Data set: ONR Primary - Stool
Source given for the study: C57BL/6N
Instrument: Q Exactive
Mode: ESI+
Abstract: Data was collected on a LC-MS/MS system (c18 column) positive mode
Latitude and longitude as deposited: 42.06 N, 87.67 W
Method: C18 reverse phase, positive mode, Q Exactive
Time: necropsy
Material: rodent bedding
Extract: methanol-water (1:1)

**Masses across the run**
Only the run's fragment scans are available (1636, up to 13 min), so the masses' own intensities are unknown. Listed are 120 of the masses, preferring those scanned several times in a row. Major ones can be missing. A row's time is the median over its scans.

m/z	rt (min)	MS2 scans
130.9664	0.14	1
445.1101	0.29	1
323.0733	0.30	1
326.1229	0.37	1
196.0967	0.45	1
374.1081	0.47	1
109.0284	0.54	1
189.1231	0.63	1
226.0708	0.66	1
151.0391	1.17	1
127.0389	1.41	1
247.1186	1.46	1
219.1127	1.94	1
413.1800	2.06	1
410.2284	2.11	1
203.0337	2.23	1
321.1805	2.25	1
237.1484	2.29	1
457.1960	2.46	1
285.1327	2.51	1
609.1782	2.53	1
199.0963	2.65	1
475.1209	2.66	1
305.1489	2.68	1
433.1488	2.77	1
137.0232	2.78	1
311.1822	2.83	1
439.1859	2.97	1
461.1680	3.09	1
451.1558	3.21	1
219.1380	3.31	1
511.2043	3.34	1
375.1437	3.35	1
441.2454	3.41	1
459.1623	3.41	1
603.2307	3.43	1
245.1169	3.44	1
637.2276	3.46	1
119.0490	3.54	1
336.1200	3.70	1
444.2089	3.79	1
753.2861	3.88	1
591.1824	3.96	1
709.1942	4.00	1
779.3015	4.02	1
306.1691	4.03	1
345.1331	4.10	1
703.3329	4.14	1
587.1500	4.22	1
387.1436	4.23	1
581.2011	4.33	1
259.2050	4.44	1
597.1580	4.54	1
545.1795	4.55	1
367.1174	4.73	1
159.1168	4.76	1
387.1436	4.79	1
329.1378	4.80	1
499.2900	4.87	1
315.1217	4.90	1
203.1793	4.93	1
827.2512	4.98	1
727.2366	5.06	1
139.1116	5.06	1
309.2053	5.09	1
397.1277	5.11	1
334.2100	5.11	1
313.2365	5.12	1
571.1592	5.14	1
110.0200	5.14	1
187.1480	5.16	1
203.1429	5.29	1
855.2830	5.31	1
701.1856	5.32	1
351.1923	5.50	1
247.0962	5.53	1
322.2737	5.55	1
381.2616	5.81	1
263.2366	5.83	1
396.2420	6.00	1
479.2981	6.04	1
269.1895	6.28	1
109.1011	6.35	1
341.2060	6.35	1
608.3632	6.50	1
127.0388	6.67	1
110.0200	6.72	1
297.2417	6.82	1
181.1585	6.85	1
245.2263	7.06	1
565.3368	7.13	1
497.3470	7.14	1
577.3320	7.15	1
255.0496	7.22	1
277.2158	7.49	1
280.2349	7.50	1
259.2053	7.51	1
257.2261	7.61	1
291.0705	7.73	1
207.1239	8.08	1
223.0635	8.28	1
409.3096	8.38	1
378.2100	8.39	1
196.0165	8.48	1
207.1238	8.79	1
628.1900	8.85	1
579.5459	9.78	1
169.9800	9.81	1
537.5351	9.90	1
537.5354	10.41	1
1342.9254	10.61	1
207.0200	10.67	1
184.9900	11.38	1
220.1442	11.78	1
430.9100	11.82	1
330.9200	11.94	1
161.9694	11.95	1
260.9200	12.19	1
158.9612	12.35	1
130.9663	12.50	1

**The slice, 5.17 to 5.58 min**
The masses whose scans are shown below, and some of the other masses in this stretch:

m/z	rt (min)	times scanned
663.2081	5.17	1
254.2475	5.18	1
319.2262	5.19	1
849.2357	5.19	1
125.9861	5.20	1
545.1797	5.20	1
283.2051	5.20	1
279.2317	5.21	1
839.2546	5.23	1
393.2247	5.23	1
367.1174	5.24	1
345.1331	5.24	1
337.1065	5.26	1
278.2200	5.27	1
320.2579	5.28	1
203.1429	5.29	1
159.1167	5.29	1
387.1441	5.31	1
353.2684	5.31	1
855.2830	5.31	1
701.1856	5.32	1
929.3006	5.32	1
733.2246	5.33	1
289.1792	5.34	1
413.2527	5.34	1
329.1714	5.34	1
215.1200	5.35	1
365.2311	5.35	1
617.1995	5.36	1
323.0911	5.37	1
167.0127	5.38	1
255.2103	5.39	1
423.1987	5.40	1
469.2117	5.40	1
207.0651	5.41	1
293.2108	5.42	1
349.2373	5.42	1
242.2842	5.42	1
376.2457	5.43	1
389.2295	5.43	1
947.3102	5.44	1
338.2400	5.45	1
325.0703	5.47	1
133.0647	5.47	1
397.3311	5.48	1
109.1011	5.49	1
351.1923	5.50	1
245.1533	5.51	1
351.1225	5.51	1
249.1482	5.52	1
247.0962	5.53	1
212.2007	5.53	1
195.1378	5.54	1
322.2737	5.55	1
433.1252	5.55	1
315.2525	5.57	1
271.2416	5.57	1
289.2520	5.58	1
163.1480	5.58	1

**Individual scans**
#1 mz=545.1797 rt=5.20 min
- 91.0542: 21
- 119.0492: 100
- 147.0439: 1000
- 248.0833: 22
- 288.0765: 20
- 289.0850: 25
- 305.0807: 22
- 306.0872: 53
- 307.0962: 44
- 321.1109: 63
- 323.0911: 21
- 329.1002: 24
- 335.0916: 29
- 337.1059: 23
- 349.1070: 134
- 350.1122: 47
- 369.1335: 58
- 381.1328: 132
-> Ion formula C31H29O9+; adduct and structure open. (p = 0.92).
Peaks:
119.0492 C8H7O+
147.0439 C9H7O2+
307.0962 C19H15O4+
321.1109 C20H17O4+
349.1070 C21H17O5+ (loss of C10H12O4)
369.1335 C21H21O6+ (loss of C10H8O3)
381.1328 C22H21O6+ (loss of C9H8O3)

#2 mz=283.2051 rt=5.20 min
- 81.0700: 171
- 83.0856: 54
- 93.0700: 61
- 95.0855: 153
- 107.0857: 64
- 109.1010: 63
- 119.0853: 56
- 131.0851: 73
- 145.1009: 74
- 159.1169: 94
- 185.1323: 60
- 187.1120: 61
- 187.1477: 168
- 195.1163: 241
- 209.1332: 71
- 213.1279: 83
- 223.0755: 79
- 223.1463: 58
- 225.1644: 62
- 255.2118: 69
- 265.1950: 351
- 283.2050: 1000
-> Tentative composition C20H27O+. Possibly formed in the source. (p = 0.84).
Peaks:
81.0700 C6H9+
83.0856 C6H11+
93.0700 C7H9+ (loss of C13H18O)
95.0855 C7H11+ (loss of C13H16O)
107.0857 C8H11+ (loss of C12H16O)
109.1010 C8H13+ (loss of C12H14O)
119.0853 C9H11+ (loss of C11H16O)
131.0851 C10H11+ (loss of C10H16O)
145.1009 C11H13+ (loss of C9H14O)
159.1169 C12H15+ (loss of C8H12O)
185.1323 C14H17+ (loss of C6H10O)
187.1120 C13H15O+ (loss of C7H12)
187.1477 C14H19+ (loss of C6H8O)
195.1163 C15H15+ (loss of C5H12O)
209.1332 C16H17+ (loss of C4H10O)
213.1279 C15H17O+ (loss of C5H10)
225.1644 C17H21+ (loss of C3H6O)
265.1950 C20H25+ (loss of H2O)
283.2050 C20H27O+ (precursor)

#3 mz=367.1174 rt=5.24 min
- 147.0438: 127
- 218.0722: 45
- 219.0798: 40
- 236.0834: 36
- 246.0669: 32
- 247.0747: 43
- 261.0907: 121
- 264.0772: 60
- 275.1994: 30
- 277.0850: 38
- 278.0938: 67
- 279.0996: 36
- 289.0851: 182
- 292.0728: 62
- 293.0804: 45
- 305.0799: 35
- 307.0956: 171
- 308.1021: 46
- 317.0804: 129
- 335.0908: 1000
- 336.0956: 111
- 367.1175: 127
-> Ion formula C21H19O6+; adduct and structure open. (p = 0.99).
Peaks:
147.0438 C9H7O2+
247.0747 C17H11O2+ (loss of C4H8O4)
261.0907 C18H13O2+ (loss of C3H6O4)
289.0851 C19H13O3+ (loss of C2H6O3)
293.0804 C18H13O4+ (loss of C3H6O2)
307.0956 C19H15O4+ (loss of C2H4O2)
317.0804 C20H13O4+
335.0908 C20H15O5+ (loss of CH4O)
367.1175 C21H19O6+ (precursor)

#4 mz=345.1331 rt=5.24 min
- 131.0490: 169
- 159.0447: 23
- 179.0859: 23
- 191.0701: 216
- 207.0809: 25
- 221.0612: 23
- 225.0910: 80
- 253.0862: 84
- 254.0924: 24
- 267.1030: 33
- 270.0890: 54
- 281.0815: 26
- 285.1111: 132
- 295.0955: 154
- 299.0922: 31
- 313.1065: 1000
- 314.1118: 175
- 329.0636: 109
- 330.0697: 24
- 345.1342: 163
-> Ion formula C19H21O6+; adduct and structure open. (p = 0.99).
Peaks:
131.0490 C9H7O+
191.0701 C11H11O3+ (loss of C8H10O3)
225.0910 C15H13O2+ (loss of C4H8O4)
253.0862 C16H13O3+ (loss of C3H8O3)
285.1111 C17H17O4+ (loss of C2H4O2)
295.0955 C18H15O4+
313.1065 C18H17O5+ (loss of CH4O)
345.1342 C19H21O6+ (precursor)

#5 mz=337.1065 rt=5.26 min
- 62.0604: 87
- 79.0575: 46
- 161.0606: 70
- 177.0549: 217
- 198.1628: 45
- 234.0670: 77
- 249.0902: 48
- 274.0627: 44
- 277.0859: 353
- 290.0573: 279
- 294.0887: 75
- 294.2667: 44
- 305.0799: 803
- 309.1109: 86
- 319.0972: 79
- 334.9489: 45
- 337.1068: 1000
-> Ion formula C20H17O5+; adduct and structure open. (p = 1.00).
Peaks:
177.0549 C10H9O3+ (loss of C10H8O2)
249.0902 C17H13O2+ (loss of C3H4O3)
277.0859 C18H13O3+ (loss of C2H4O2)
290.0573 C18H10O4+•
305.0799 C19H13O4+ (loss of CH4O)
309.1109 C19H17O4+ (loss of CO)
319.0972 C20H15O4+ (loss of H2O)
337.1068 C20H17O5+ (precursor)

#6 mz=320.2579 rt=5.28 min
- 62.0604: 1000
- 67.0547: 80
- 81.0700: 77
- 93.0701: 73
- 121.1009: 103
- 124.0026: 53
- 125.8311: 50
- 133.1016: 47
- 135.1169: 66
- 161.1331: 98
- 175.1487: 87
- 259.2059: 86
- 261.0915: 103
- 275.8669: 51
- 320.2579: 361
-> NAE 18:4, C20H33NO2, [M+H]+; N-acylethanolamine by its class-specific fragments.
Peaks:
62.0604 C2H8NO+
67.0547 C5H7+
81.0700 C6H9+
93.0701 C7H9+
121.1009 C9H13+ (loss of C11H21NO2)
133.1016 C10H13+ (loss of C10H21NO2)
135.1169 C10H15+ (loss of C10H19NO2)
161.1331 C12H17+ (loss of C8H17NO2)
175.1487 C13H19+ (loss of C7H15NO2)
259.2059 C18H27O+ (loss of C2H7NO)
320.2579 C20H34NO2+ (precursor)

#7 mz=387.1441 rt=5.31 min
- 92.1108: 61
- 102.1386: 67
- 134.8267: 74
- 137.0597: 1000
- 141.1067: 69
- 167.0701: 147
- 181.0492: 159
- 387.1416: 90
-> Ion C21H23O7+, likely [M+H]+ of C21H22O7; structure open. (p = 0.73).
Peaks:
137.0597 C8H9O2+
167.0701 C9H11O3+
181.0492 C9H9O4+
387.1416 C21H23O7+ (precursor)

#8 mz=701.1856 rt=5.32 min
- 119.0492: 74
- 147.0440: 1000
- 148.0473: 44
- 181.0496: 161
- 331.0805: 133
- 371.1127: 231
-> Tentative composition C37H33O14+. A better scan would help confirm this. (p = 0.77).
Peaks:
119.0492 C8H7O+
147.0440 C9H7O2+
181.0496 C9H9O4+
331.0805 C17H15O7+
371.1127 C20H19O7+

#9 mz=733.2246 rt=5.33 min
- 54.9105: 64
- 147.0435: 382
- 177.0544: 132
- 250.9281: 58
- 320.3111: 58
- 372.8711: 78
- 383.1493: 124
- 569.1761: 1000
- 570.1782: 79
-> Ranked ion formulas (unconfirmed): C40H38NaO12+ 0.38. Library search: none.

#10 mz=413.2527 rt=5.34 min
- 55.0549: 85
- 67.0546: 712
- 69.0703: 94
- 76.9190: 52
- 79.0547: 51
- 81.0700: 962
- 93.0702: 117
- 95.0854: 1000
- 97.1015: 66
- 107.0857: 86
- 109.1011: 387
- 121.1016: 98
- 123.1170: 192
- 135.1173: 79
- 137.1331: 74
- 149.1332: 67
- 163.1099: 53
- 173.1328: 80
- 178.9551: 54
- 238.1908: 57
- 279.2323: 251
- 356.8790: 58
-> Ion C22H37O7+, likely [M+H]+ of C22H36O7; structure open. (p = 0.94).
Peaks:
55.0549 C4H7+
67.0546 C5H7+
69.0703 C5H9+
79.0547 C6H7+
81.0700 C6H9+
93.0702 C7H9+
95.0854 C7H11+
97.1015 C7H13+
107.0857 C8H11+
109.1011 C8H13+
121.1016 C9H13+
123.1170 C9H15+
135.1173 C10H15+
137.1331 C10H17+
149.1332 C11H17+
173.1328 C13H17+
279.2323 C18H31O2+ (loss of C4H6O5)

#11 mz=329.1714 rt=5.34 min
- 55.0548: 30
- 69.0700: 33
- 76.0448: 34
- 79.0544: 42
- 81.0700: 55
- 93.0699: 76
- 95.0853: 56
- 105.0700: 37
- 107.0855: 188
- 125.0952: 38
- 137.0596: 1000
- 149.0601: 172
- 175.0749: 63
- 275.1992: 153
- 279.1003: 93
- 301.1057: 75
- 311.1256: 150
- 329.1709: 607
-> Tentative composition C18H26NaO4+. Another ion of the same compound would help confirm this. (p = 0.67).
Peaks:
79.0544 C6H7+
81.0700 C6H9+
93.0699 C7H9+
95.0853 C7H11+
107.0855 C8H11+
137.0596 C8H9O2+ (loss of C10H17NaO2)
149.0601 C9H9O2+ (loss of C9H17NaO2)
175.0749 C11H11O2+ (loss of C7H15NaO2)
329.1709 C18H26NaO4+ (precursor)

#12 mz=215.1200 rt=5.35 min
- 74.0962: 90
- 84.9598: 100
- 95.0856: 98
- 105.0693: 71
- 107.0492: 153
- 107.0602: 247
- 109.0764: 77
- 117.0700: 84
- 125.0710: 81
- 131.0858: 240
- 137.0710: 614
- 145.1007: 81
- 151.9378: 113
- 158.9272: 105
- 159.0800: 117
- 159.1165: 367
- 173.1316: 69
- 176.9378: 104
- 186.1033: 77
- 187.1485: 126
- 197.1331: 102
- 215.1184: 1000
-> Low-mass fragments fit 131.0858 C10H11+, 125.0710 C6H9N2O+, 117.0700 C9H9+, 109.0764 C6H9N2+, 95.0856 C7H11+, 74.0962 C4H12N+. No confident formula. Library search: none.

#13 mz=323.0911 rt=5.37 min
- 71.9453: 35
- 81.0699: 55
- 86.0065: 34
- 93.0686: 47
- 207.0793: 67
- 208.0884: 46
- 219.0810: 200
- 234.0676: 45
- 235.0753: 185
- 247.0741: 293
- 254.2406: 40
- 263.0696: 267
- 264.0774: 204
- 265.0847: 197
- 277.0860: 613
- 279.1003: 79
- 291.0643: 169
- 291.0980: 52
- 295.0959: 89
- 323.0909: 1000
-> Ion C19H15O5+, likely [M+H]+ of C19H14O5; structure open. (p = 0.74).
Peaks:
207.0793 C15H11O+ (loss of C4H4O4)
219.0810 C16H11O+ (loss of C3H4O4)
235.0753 C16H11O2+ (loss of C3H4O3)
263.0696 C17H11O3+ (loss of C2H4O2)
264.0774 C17H12O3+•
265.0847 C17H13O3+ (loss of C2H2O2)
277.0860 C18H13O3+ (loss of CH2O2)
279.1003 C18H15O3+ (loss of CO2)
291.0643 C18H11O4+ (loss of CH4O)
295.0959 C18H15O4+ (loss of CO)
323.0909 C19H15O5+ (precursor)

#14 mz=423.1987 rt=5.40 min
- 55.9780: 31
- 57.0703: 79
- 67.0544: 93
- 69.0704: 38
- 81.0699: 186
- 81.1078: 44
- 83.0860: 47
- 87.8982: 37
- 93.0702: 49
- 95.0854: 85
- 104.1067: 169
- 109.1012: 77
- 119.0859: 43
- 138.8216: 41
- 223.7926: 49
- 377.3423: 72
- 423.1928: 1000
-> Low-mass fragments fit 119.0859 C9H11+, 109.1012 C8H13+, 104.1067 C5H14NO+, 95.0854 C7H11+, 93.0702 C7H9+, 83.0860 C6H11+, 81.0699 C6H9+, 69.0704 C5H9+, 67.0544 C5H7+, 57.0703 C4H9+. No confident formula. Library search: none.

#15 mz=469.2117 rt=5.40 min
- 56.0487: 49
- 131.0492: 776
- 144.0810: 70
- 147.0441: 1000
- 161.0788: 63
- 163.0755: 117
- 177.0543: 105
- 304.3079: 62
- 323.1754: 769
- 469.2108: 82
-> Tentative composition C29H29N2O4+. (p = 0.71).
Peaks:
56.0487 C3H6N+
131.0492 C9H7O+
144.0810 C10H10N+
147.0441 C9H7O2+
163.0755 C10H11O2+
177.0543 C10H9O3+
323.1754 C20H23N2O2+ (loss of C9H6O2)
469.2108 C29H29N2O4+ (precursor)

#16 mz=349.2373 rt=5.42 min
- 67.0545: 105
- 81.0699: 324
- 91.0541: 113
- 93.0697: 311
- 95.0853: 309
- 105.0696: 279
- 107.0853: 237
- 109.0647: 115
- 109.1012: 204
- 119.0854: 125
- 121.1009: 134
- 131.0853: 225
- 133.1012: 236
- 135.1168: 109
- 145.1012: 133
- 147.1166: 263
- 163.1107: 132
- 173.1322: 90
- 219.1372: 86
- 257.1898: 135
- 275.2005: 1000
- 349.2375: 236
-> Ion formula C21H33O4+; adduct and structure open. (p = 1.00).
Possible structures for C21H34O5 [M+H-H2O]+ (probability):
CCC=CCC1C(=O)C=CC1CCCCCCCC(=O)OCC(O)CO: 38%
not listed: 62%
Peaks:
67.0545 C5H7+
81.0699 C6H9+
91.0541 C7H7+
93.0697 C7H9+
95.0853 C7H11+
105.0696 C8H9+
107.0853 C8H11+
109.0647 C7H9O+
109.1012 C8H13+
119.0854 C9H11+
121.1009 C9H13+
131.0853 C10H11+
133.1012 C10H13+
135.1168 C10H15+
145.1012 C11H13+
147.1166 C11H15+
163.1107 C11H15O+ (loss of C10H18O3)
173.1322 C13H17+ (loss of C8H16O4)
219.1372 C14H19O2+ (loss of C7H14O2)
257.1898 C18H25O+ (loss of C3H8O3)
275.2005 C18H27O2+ (loss of C3H6O2)
349.2375 C21H33O4+ (precursor)

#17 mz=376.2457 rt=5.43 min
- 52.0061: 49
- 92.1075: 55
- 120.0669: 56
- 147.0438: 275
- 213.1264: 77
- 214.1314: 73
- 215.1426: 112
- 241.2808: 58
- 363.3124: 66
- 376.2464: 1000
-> Ion formula C20H35NNaO4+; adduct and structure open. Another ion of the same compound would help confirm this.

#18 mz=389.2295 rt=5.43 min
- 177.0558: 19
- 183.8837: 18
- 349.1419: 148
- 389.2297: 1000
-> Tentative composition C21H34NaO5+.

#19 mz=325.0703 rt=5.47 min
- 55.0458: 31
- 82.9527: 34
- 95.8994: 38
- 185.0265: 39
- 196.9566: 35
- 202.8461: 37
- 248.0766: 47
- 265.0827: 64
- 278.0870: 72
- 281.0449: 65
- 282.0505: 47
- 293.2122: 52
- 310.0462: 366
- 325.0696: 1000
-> Tentatively Sterigmatocystin, COc1cc2c(c3oc4cccc(O)c4c(=O)c13)C1C=COC1O2 or a related isomer (C18H12O6, [M+H]+). (p = 0.57).
Possible structures for C18H12O6 [M+H]+ (probability):
Sterigmatocystin, COc1cc2c(c3oc4cccc(O)c4c(=O)c13)C1C=COC1O2: 33%
4-(furan-3-yl)-3,8-dihydroxy-1-methoxyxanthen-9-one, COc1cc(O)c(-c2ccoc2)c2oc3cccc(O)c3c(=O)c12: 11%
not listed: 56%
Peaks:
281.0449 C16H9O5+ (loss of C2H4O)
310.0462 C17H10O6+•
325.0696 C18H13O6+ (precursor)

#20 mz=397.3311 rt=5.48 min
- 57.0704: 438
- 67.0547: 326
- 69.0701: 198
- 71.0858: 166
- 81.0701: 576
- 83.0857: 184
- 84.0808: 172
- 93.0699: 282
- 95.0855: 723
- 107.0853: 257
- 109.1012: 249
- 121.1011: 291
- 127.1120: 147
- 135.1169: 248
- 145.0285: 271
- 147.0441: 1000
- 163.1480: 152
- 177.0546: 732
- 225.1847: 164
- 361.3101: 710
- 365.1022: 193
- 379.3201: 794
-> Precursor loses H2O to 379.3201, 2 H2O to 361.3101. Low-mass fragments fit 163.1480 C12H19+, 135.1169 C10H15+, 127.1120 C8H15O+, 121.1011 C9H13+, 109.1012 C8H13+, 107.0853 C8H11+, 95.0855 C7H11+, 93.0699 C7H9+, 84.0808 C5H10N+, 83.0857 C6H11+, 81.0701 C6H9+, 71.0858 C5H11+, 69.0701 C5H9+, 67.0547 C5H7+, 57.0704 C4H9+. No confident formula. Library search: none.

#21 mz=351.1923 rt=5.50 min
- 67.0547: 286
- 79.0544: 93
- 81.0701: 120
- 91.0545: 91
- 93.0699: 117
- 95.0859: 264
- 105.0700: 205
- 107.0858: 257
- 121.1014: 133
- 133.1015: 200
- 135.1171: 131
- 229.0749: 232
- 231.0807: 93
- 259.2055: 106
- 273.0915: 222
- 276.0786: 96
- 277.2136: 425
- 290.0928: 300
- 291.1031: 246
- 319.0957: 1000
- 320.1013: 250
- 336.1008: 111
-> Tentative composition C18H27N2O5+. This spectrum alone may not be enough to confirm it.

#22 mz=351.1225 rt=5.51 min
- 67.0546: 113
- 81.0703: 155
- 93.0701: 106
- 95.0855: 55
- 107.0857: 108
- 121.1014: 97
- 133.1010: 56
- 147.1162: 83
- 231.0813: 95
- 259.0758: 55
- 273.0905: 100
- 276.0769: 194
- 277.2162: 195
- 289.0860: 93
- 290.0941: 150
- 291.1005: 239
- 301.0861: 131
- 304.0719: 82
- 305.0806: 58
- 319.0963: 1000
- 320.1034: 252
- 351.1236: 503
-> Tentative composition C21H19O5+. (p = 0.71).
Peaks:
67.0546 C5H7+
81.0703 C6H9+
93.0701 C7H9+
95.0855 C7H11+
107.0857 C8H11+
121.1014 C9H13+
133.1010 C10H13+
259.0758 C18H11O2+ (loss of C3H8O3)
273.0905 C19H13O2+ (loss of C2H6O3)
276.0769 C18H12O3+•
289.0860 C19H13O3+ (loss of C2H6O2)
290.0941 C19H14O3+•
291.1005 C19H15O3+ (loss of C2H4O2)
301.0861 C20H13O3+
305.0806 C19H13O4+ (loss of C2H6O)
319.0963 C20H15O4+ (loss of CH4O)
320.1034 C20H16O4+•
351.1236 C21H19O5+ (precursor)

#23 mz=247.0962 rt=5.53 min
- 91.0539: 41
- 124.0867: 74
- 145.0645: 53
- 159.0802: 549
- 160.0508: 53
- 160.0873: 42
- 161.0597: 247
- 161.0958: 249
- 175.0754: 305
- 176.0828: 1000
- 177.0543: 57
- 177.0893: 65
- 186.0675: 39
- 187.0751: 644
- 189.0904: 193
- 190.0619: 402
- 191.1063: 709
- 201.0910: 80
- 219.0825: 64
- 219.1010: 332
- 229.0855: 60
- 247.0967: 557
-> Ion formula C14H15O4+; adduct and structure open. (p = 0.99).
Peaks:
91.0539 C7H7+ (loss of C7H8O4)
145.0645 C10H9O+ (loss of C4H6O3)
159.0802 C11H11O+ (loss of C3H4O3)
161.0597 C10H9O2+ (loss of C4H6O2)
161.0958 C11H13O+ (loss of C3H2O3)
175.0754 C11H11O2+ (loss of C3H4O2)
176.0828 C11H12O2+•
177.0543 C10H9O3+ (loss of C4H6O)
187.0751 C12H11O2+ (loss of C2H4O2)
189.0904 C12H13O2+ (loss of C2H2O2)
190.0619 C11H10O3+•
191.1063 C12H15O2+ (loss of C2O2)
201.0910 C13H13O2+ (loss of CH2O2)
219.1010 C13H15O3+ (loss of CO)
229.0855 C14H13O3+ (loss of H2O)
247.0967 C14H15O4+ (precursor)

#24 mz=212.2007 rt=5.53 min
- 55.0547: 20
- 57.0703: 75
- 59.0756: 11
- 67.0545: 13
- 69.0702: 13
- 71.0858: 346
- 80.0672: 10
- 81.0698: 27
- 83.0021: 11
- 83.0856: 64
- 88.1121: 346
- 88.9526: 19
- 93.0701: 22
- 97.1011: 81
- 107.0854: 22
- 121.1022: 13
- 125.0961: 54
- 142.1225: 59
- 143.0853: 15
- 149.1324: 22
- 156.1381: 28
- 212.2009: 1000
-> Level 3: related to the [M+H-H2O]+ ion of 3-hydroxynonanoyl amylamine, CCCCCCC(O)CC(=O)NCCCCC, with -CH2 (-14.0157 Da). Ion formula C13H26NO+. The formula is firmer than the structure.
Peaks:
55.0547 C4H7+ (loss of C9H19NO)
57.0703 C4H9+ (loss of C9H17NO)
67.0545 C5H7+ (loss of C8H19NO)
69.0702 C5H9+ (loss of C8H17NO)
71.0858 C5H11+ (loss of C8H15NO)
81.0698 C6H9+ (loss of C7H17NO)
83.0856 C6H11+ (loss of C7H15NO)
88.1121 C5H14N+ (loss of C8H12O)
93.0701 C7H9+
97.1011 C7H13+ (loss of C6H13NO)
107.0854 C8H11+
125.0961 C8H13O+ (loss of C5H13N)
142.1225 C8H16NO+ (loss of C5H10)
149.1324 C11H17+
156.1381 C9H18NO+ (loss of C4H8)
212.2009 C13H26NO+ (precursor)

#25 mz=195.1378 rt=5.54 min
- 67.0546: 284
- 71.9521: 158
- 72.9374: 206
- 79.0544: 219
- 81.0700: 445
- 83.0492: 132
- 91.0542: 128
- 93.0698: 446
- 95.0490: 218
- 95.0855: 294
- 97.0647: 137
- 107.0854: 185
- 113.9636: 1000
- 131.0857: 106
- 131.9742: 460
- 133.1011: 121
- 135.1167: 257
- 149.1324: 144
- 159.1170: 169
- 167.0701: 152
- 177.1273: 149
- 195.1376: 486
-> Ion formula C12H19O2+; adduct and structure open. (p = 1.00).
Peaks:
67.0546 C5H7+ (loss of C7H12O2)
79.0544 C6H7+ (loss of C6H12O2)
81.0700 C6H9+ (loss of C6H10O2)
83.0492 C5H7O+ (loss of C7H12O)
91.0542 C7H7+ (loss of C5H12O2)
93.0698 C7H9+ (loss of C5H10O2)
95.0490 C6H7O+ (loss of C6H12O)
95.0855 C7H11+ (loss of C5H8O2)
97.0647 C6H9O+ (loss of C6H10O)
107.0854 C8H11+ (loss of C4H8O2)
131.0857 C10H11+
133.1011 C10H13+ (loss of C2H6O2)
135.1167 C10H15+ (loss of C2H4O2)
149.1324 C11H17+ (loss of CH2O2)
159.1170 C12H15+ (loss of 2 H2O)
177.1273 C12H17O+ (loss of H2O)
195.1376 C12H19O2+ (precursor)

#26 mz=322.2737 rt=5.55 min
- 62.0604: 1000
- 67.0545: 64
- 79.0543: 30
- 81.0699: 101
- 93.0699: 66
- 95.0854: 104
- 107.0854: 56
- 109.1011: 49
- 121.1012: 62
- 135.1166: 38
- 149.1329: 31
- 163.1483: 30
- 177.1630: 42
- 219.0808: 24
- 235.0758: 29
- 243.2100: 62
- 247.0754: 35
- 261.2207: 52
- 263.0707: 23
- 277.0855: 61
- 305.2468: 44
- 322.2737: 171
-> Tentatively the lipid NAE 18:3 (C20H35NO2, [M+H]+). (p = 0.97).
Peaks:
62.0604 C2H8NO+
67.0545 C5H7+
81.0699 C6H9+
93.0699 C7H9+
95.0854 C7H11+
107.0854 C8H11+
109.1011 C8H13+
121.1012 C9H13+
177.1630 C13H21+ (loss of C7H15NO2)
243.2100 C18H27+
261.2207 C18H29O+ (loss of C2H7NO)
305.2468 C20H33O2+ (loss of NH3)
322.2737 C20H36NO2+ (precursor)

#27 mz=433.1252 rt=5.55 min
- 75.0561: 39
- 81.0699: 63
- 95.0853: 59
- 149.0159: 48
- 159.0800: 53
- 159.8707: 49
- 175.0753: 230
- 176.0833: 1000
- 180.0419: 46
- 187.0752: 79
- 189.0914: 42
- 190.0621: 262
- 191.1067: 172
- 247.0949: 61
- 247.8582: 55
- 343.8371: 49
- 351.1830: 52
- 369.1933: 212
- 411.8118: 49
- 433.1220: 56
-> Ranked ion formulas (unconfirmed): C23H22NaO7+ 0.55; C18H26O10P+ 0.29. The first would be C23H22O7 as [M+Na]+. Under C23H22NaO7+: fragment formulas: 247.0949 C12H16NaO4+, 191.1067 C12H15O2+, 189.0914 C12H13O2+, 187.0752 C12H11O2+, 175.0753 C11H11O2+, 159.0800 C11H11O+, 95.0853 C7H11+, 81.0699 C6H9+. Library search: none.

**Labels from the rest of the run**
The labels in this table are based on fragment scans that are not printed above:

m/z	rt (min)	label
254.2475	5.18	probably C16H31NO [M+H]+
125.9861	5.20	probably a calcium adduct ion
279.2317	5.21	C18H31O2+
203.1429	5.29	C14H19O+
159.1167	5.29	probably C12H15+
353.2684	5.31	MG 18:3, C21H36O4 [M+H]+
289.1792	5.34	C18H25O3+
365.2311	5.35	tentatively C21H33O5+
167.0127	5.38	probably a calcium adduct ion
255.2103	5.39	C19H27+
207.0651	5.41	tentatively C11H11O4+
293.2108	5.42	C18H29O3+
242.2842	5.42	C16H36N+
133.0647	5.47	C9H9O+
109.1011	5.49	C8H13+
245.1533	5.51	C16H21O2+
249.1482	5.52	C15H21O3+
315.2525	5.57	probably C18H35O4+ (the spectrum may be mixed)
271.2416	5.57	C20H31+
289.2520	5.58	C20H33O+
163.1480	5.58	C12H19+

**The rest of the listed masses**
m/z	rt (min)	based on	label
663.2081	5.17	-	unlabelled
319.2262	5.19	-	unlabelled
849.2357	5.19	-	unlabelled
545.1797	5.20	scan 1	C31H29O9+
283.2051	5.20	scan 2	tentatively C20H27O+
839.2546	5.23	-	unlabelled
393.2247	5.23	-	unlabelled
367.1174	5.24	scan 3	C21H19O6+
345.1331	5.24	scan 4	C19H21O6+
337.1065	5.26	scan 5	C20H17O5+
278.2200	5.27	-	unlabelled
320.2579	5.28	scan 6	NAE 18:4, C20H33NO2 [M+H]+
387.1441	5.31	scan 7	probably C21H22O7 [M+H]+
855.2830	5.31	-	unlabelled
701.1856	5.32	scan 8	tentatively C37H33O14+
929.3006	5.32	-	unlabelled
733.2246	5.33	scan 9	unlabelled
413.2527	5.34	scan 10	probably C22H36O7 [M+H]+
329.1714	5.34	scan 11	tentatively C18H26NaO4+
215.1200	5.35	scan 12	unlabelled
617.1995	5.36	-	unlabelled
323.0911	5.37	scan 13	probably C19H14O5 [M+H]+
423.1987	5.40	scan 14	unlabelled
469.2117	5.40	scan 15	tentatively C29H29N2O4+
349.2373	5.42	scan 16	C21H33O4+
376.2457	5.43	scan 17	probably C20H35NNaO4+
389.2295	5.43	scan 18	tentatively C21H34NaO5+
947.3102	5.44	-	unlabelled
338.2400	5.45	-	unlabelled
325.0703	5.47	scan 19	tentatively Sterigmatocystin or an isomer, C18H12O6 [M+H]+
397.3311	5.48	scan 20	unlabelled
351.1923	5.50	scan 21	tentatively C18H27N2O5+
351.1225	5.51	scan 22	tentatively C21H19O5+
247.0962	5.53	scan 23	C14H15O4+
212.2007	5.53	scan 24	C13H26NO+
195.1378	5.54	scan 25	C12H19O2+
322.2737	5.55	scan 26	tentatively NAE 18:3, C20H35NO2 [M+H]+
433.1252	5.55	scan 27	unlabelled